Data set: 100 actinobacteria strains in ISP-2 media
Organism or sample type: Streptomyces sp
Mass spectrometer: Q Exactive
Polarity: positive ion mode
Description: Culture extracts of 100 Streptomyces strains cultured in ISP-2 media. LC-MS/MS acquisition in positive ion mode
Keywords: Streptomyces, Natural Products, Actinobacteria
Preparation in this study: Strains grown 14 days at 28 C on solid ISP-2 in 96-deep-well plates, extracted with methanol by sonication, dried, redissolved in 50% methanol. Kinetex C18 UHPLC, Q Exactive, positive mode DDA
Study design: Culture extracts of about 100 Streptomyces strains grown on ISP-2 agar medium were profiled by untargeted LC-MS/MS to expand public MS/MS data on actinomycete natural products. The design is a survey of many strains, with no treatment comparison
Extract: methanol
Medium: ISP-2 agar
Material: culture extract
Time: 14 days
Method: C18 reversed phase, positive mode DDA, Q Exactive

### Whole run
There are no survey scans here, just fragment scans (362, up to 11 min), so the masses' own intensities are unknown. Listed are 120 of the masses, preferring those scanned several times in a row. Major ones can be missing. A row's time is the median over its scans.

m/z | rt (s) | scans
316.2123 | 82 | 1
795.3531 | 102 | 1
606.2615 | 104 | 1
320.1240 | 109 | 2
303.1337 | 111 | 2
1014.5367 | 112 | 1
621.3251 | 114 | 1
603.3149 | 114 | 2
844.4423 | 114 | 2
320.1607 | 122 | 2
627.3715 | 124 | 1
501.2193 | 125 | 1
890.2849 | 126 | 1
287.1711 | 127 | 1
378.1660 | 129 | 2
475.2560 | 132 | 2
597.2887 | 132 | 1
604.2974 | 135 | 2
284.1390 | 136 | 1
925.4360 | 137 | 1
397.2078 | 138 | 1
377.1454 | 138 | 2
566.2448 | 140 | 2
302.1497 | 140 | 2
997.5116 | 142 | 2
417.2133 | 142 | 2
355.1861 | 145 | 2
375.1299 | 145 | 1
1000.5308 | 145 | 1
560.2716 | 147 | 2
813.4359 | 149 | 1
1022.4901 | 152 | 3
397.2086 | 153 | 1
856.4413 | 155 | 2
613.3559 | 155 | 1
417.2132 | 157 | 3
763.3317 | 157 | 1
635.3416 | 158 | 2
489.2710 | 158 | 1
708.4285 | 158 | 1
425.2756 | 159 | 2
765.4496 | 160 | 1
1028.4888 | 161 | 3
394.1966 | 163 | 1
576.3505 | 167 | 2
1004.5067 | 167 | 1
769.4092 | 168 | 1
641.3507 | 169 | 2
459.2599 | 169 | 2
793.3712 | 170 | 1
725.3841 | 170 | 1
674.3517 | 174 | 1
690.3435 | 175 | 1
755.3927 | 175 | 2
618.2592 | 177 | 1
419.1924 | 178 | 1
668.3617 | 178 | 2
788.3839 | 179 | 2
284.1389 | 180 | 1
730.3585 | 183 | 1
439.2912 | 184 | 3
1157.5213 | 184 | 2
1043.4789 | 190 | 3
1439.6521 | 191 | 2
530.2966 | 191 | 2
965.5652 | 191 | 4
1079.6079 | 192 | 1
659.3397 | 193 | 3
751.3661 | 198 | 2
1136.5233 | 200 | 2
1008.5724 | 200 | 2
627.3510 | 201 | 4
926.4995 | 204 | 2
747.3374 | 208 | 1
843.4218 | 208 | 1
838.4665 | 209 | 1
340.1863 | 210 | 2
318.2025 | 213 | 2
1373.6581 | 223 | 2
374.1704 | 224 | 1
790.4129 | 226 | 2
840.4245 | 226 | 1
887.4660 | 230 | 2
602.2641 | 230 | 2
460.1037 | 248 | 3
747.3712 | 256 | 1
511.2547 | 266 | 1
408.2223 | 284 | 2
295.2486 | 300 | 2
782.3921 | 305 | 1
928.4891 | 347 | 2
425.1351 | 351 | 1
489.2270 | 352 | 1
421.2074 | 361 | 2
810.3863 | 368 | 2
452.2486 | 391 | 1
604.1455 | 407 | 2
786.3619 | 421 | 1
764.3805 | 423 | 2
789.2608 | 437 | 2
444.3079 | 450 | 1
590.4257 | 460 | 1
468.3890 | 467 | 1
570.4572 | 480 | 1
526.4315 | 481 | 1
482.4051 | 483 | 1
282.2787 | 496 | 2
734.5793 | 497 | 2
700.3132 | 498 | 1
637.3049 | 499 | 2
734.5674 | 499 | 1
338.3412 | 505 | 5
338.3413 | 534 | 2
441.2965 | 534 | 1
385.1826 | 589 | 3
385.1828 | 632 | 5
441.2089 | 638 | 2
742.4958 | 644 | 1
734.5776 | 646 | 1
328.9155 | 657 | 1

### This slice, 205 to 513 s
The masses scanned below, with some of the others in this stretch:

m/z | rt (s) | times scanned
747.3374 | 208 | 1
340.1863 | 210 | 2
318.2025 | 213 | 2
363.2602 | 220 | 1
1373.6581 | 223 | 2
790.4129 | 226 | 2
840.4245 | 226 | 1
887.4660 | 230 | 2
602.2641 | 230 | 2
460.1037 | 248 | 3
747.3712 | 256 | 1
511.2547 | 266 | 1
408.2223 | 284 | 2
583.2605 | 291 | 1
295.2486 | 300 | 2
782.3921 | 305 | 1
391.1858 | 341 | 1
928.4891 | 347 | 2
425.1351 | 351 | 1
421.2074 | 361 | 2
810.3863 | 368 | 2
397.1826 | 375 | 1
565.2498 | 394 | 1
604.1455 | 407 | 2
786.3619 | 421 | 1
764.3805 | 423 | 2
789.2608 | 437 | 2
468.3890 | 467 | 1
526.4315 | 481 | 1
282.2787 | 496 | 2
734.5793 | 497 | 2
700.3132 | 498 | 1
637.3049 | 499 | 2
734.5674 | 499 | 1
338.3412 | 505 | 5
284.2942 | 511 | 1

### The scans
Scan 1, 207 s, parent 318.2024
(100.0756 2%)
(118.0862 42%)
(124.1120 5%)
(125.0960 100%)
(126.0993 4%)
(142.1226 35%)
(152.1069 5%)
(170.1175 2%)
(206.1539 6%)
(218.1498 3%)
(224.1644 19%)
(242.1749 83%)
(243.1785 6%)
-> By mass alone: 124.1120 C8H14N+, 118.0862 C5H12NO2+. Ranked ion formulas (unconfirmed): C14H28N3O5+, score 0.36. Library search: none.

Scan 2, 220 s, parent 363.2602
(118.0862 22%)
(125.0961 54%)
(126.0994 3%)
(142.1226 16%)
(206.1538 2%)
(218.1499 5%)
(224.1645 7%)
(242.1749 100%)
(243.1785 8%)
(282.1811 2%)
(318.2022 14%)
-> Mass differences fit C2H7N to 318.2022. Ranked ion formulas (unconfirmed): C16H35N4O5+, score 0.67. Top candidate: [M+H]+ of C16H34N4O5. Under C16H35N4O5+: fragment formulas: 318.2022 C14H28N3O5+, 242.1749 C13H24NO3+, 224.1645 C13H22NO2+, 218.1499 C9H20N3O3+, 142.1226 C8H16NO+, 125.0961 C8H13O+, 118.0862 C5H12NO2+. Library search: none.

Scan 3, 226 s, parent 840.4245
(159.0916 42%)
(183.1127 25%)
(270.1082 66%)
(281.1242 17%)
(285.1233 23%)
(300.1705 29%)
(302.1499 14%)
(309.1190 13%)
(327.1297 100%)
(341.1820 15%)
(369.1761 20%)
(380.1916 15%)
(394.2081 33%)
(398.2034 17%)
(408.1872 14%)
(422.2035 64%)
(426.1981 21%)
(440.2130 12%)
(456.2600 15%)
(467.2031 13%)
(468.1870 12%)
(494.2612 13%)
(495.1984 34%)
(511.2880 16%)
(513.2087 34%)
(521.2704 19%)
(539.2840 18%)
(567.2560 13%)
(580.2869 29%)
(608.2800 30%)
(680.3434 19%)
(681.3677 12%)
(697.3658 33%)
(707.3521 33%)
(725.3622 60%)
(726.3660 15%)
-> By mass alone: 159.0916 C10H11N2+. Often a marker: 159.0916 (tryptophan immonium); isomers are possible. No formula scored well. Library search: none.

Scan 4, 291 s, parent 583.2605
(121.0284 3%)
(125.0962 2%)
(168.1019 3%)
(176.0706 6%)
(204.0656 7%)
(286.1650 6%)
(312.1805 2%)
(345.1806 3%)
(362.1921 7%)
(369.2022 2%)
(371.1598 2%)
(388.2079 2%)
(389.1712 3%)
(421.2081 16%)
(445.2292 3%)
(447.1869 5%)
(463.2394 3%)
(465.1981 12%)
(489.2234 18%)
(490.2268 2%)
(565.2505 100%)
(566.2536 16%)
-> Best ion formula, uncertain: C26H39N4O11+.
Peak formulas, by exact mass:
- m/z 176.0706 C10H10NO2+
- m/z 204.0656 C11H10NO3+
- m/z 286.1650 C14H24NO5+
- m/z 362.1921 C15H28N3O7+
- m/z 421.2081 C20H29N4O6+
- m/z 465.1981 C21H29N4O8+
- m/z 489.2234 C25H33N2O8+ (loss of CH6N2O3)
- m/z 565.2505 C26H37N4O10+ (loss of H2O)

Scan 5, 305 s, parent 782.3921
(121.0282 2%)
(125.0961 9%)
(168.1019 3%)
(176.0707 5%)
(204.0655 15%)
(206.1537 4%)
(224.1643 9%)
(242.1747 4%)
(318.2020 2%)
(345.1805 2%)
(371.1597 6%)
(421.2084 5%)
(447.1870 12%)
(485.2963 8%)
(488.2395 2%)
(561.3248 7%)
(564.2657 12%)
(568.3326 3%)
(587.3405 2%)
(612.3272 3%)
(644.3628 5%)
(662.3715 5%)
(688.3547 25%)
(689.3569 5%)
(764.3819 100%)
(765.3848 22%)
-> Mass differences fit H2O to 764.3819. By mass alone: 125.0961 C8H13O+. No formula scored well. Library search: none.

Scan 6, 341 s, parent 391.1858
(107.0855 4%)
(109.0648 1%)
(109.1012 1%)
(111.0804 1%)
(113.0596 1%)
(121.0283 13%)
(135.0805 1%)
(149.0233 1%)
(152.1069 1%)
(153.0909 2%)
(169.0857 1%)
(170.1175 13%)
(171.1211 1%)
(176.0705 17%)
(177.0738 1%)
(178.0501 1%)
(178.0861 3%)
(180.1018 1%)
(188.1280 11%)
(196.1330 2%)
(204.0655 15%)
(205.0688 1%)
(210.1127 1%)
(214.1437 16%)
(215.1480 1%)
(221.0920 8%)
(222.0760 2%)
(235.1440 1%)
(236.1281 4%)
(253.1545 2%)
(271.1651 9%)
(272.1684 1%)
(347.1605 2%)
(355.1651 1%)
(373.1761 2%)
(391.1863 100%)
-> Ion C20H27N2O6+, likely [M+H]+ of C20H26N2O6; structure open.
Peak formulas, by exact mass:
- m/z 107.0855 C8H11+
- m/z 109.1012 C8H13+
- m/z 113.0596 C6H9O2+
- m/z 121.0283 C7H5O2+
- m/z 149.0233 C8H5O3+
- m/z 152.1069 C9H14NO+
- m/z 153.0909 C9H13O2+
- m/z 170.1175 C9H16NO2+
- m/z 176.0705 C10H10NO2+
- m/z 178.0501 C9H8NO3+
- m/z 178.0861 C10H12NO2+
- m/z 180.1018 C10H14NO2+
- m/z 188.1280 C9H18NO3+
- m/z 196.1330 C11H18NO2+
- m/z 204.0655 C11H10NO3+
- m/z 210.1127 C11H16NO3+
- m/z 214.1437 C11H20NO3+
- m/z 221.0920 C11H13N2O3+
- m/z 222.0760 C11H12NO4+
- m/z 236.1281 C13H18NO3+
- m/z 253.1545 C13H21N2O3+
- m/z 271.1651 C13H23N2O4+
- m/z 347.1605 C18H23N2O5+ (loss of C2H4O)
- m/z 355.1651 C20H23N2O4+ (loss of 2 H2O)
- m/z 373.1761 C20H25N2O5+ (loss of H2O)
- m/z 391.1863 C20H27N2O6+ (precursor)

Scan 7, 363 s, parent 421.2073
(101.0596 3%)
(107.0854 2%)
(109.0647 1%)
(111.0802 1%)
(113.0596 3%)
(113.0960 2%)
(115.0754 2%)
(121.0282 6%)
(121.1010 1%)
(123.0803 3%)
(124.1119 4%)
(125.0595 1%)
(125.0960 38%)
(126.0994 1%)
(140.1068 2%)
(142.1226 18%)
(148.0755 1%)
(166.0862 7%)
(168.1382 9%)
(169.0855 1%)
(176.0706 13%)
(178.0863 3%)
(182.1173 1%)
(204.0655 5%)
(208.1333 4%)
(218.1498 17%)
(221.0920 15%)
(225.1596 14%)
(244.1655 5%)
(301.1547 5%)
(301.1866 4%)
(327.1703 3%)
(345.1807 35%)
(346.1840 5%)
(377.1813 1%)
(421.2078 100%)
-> By mass alone: 124.1119 C8H14N+, 107.0854 C8H11+. Ranked ion formulas (unconfirmed): C20H29N4O6+, score 0.17. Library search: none.

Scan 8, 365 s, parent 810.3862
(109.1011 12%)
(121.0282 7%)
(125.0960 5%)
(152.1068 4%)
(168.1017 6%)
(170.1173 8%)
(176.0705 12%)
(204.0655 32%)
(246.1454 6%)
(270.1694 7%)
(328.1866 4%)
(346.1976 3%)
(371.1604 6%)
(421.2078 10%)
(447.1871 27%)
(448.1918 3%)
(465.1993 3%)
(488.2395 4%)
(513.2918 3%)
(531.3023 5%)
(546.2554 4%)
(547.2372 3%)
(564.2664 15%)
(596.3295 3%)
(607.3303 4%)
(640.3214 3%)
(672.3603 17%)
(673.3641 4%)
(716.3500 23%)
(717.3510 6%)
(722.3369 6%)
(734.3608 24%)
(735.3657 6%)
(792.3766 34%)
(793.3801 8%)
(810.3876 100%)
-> Mass differences fit H2O to 792.3766. By mass alone: 109.1011 C8H13+. No formula scored well. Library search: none.

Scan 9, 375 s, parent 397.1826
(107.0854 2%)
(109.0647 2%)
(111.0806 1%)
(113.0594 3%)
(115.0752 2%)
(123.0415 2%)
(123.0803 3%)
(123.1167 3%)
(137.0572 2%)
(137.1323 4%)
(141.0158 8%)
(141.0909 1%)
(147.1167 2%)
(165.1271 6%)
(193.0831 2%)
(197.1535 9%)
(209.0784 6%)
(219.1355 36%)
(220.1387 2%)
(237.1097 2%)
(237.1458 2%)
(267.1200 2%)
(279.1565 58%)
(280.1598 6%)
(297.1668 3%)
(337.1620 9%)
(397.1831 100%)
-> Best ion formula, uncertain: C18H30NaO8+.
Peak formulas, by exact mass:
- m/z 113.0594 C6H9O2+
- m/z 123.0803 C8H11O+
- m/z 123.1167 C9H15+
- m/z 137.1323 C10H17+
- m/z 141.0158 C4H6NaO4+
- m/z 165.1271 C11H17O+
- m/z 197.1535 C12H21O2+
- m/z 209.0784 C9H14NaO4+
- m/z 219.1355 C12H20NaO2+
- m/z 237.1097 C11H18NaO4+
- m/z 267.1200 C12H20NaO5+
- m/z 279.1565 C14H24NaO4+
- m/z 297.1668 C14H26NaO5+
- m/z 337.1620 C16H26NaO6+ (loss of C2H4O2)
- m/z 397.1831 C18H30NaO8+ (precursor)

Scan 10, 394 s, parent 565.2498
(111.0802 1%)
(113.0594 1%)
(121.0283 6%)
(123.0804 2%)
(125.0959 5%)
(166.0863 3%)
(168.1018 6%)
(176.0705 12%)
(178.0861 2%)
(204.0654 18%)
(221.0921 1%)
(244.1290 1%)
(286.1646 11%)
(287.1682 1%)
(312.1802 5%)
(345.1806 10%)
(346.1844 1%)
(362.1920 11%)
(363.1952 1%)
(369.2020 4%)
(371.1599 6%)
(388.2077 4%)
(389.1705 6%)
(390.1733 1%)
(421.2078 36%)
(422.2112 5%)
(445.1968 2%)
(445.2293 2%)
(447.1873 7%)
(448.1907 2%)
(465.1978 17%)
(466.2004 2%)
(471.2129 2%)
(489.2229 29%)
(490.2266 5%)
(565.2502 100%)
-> Ranked ion formulas (unconfirmed): C26H37N4O10+, score 0.19. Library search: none.

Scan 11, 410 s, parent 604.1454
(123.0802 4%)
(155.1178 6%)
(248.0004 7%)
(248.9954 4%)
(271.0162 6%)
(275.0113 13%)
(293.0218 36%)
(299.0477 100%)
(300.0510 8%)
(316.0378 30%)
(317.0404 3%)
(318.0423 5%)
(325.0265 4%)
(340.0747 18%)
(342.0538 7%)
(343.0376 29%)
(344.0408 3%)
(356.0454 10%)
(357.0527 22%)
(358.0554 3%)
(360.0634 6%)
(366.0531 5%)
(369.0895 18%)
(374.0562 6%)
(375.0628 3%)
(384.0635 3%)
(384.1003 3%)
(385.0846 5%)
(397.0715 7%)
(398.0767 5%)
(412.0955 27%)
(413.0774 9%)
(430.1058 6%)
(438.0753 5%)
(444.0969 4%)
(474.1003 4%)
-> Ranked ion formulas (unconfirmed): C19H30N3O19+, score 0.11. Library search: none.

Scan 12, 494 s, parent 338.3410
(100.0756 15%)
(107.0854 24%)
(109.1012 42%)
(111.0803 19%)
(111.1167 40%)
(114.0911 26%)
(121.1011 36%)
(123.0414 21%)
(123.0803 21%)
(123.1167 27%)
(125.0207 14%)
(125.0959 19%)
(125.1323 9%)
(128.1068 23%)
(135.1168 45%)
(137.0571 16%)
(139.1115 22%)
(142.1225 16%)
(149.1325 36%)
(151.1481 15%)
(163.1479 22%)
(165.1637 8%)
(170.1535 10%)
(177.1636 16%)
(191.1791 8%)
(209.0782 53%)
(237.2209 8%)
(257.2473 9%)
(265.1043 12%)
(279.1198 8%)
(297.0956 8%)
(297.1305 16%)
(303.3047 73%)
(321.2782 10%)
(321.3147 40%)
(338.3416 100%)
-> Tentatively the lipid FA 22:1 amide (C22H43NO, [M+H]+).
Peak formulas, by exact mass:
- m/z 100.0756 C5H10NO+
- m/z 107.0854 C8H11+
- m/z 109.1012 C8H13+
- m/z 111.0803 C7H11O+
- m/z 111.1167 C8H15+
- m/z 114.0911 C6H12NO+
- m/z 121.1011 C9H13+
- m/z 123.0803 C8H11O+
- m/z 123.1167 C9H15+
- m/z 125.0959 C8H13O+
- m/z 125.1323 C9H17+
- m/z 128.1068 C7H14NO+
- m/z 135.1168 C10H15+
- m/z 139.1115 C9H15O+
- m/z 142.1225 C8H16NO+
- m/z 149.1325 C11H17+
- m/z 151.1481 C11H19+
- m/z 163.1479 C12H19+
- m/z 165.1637 C12H21+
- m/z 170.1535 C10H20NO+
- m/z 177.1636 C13H21+
- m/z 237.2209 C16H29O+
- m/z 303.3047 C22H39+ (loss of H2O + NH3)
- m/z 321.3147 C22H41O+ (loss of NH3)
- m/z 338.3416 C22H44NO+ (precursor)

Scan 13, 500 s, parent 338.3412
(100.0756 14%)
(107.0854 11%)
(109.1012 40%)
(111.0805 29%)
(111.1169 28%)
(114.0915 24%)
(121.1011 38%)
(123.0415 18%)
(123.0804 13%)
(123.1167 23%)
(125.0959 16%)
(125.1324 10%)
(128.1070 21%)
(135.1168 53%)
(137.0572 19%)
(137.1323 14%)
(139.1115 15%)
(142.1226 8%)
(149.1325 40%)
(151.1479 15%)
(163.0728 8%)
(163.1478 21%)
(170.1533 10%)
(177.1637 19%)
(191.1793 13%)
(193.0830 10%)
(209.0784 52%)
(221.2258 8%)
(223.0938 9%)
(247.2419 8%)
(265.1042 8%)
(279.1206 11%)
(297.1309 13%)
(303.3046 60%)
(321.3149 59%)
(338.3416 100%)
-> Tentatively the lipid FA 22:1 amide (C22H43NO, [M+H]+).
Peak formulas, by exact mass:
- m/z 100.0756 C5H10NO+
- m/z 107.0854 C8H11+
- m/z 109.1012 C8H13+
- m/z 111.0805 C7H11O+
- m/z 111.1169 C8H15+
- m/z 114.0915 C6H12NO+
- m/z 121.1011 C9H13+
- m/z 123.0804 C8H11O+
- m/z 123.1167 C9H15+
- m/z 125.0959 C8H13O+
- m/z 125.1324 C9H17+
- m/z 128.1070 C7H14NO+
- m/z 135.1168 C10H15+
- m/z 137.1323 C10H17+
- m/z 139.1115 C9H15O+
- m/z 142.1226 C8H16NO+
- m/z 149.1325 C11H17+
- m/z 151.1479 C11H19+
- m/z 163.1478 C12H19+
- m/z 170.1533 C10H20NO+
- m/z 177.1637 C13H21+
- m/z 221.2258 C16H29+
- m/z 303.3046 C22H39+ (loss of H2O + NH3)
- m/z 321.3149 C22H41O+ (loss of NH3)
- m/z 338.3416 C22H44NO+ (precursor)

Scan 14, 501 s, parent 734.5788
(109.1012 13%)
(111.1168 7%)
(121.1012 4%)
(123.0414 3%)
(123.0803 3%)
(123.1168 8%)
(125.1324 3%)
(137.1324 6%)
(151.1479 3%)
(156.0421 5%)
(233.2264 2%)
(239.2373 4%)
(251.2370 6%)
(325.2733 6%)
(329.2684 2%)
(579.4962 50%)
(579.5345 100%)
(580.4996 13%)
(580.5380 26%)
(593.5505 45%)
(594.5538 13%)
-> By mass alone: 137.1324 C10H17+, 123.1168 C9H15+, 111.1168 C8H15+, 109.1012 C8H13+. Ranked ion formulas (unconfirmed): C39H81N3O7P+, score 0.10. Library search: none.

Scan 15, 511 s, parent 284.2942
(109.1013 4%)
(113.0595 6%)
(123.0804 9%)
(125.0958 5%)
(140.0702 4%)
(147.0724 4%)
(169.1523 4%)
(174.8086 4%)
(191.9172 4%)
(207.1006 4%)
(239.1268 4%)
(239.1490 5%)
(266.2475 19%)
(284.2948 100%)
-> Best ion formula, uncertain: C18H38NO+. This scan alone may not settle the call.

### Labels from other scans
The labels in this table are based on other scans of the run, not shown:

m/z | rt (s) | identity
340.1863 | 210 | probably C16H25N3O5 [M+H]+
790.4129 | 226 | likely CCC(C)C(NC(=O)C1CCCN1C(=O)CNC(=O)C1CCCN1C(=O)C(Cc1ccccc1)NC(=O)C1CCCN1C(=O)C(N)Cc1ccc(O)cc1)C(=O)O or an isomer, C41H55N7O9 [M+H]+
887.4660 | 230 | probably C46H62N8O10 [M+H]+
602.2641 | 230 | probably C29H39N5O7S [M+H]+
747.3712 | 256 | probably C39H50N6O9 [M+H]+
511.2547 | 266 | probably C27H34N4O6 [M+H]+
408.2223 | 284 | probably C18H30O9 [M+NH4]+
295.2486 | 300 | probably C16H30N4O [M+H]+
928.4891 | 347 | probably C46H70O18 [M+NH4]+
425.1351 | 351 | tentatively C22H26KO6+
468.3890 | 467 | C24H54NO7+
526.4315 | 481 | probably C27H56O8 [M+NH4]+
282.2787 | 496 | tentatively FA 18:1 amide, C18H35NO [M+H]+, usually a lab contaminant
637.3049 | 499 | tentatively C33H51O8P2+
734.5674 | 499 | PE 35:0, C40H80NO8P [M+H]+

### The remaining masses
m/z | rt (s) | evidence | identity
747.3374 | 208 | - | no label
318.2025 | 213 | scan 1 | no label
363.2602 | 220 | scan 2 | no label
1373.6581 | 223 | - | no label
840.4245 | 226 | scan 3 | no label
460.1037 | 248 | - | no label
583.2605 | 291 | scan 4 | tentatively C26H39N4O11+
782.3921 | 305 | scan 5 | no label
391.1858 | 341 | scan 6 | probably C20H26N2O6 [M+H]+
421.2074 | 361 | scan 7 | no label
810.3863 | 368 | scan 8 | no label
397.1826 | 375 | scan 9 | tentatively C18H30NaO8+
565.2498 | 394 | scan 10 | no label
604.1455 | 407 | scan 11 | no label
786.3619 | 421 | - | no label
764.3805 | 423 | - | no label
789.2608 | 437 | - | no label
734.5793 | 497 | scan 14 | no label
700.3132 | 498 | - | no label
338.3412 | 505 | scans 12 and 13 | tentatively FA 22:1 amide, C22H43NO [M+H]+, usually a lab contaminant
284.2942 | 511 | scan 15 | tentatively C18H38NO+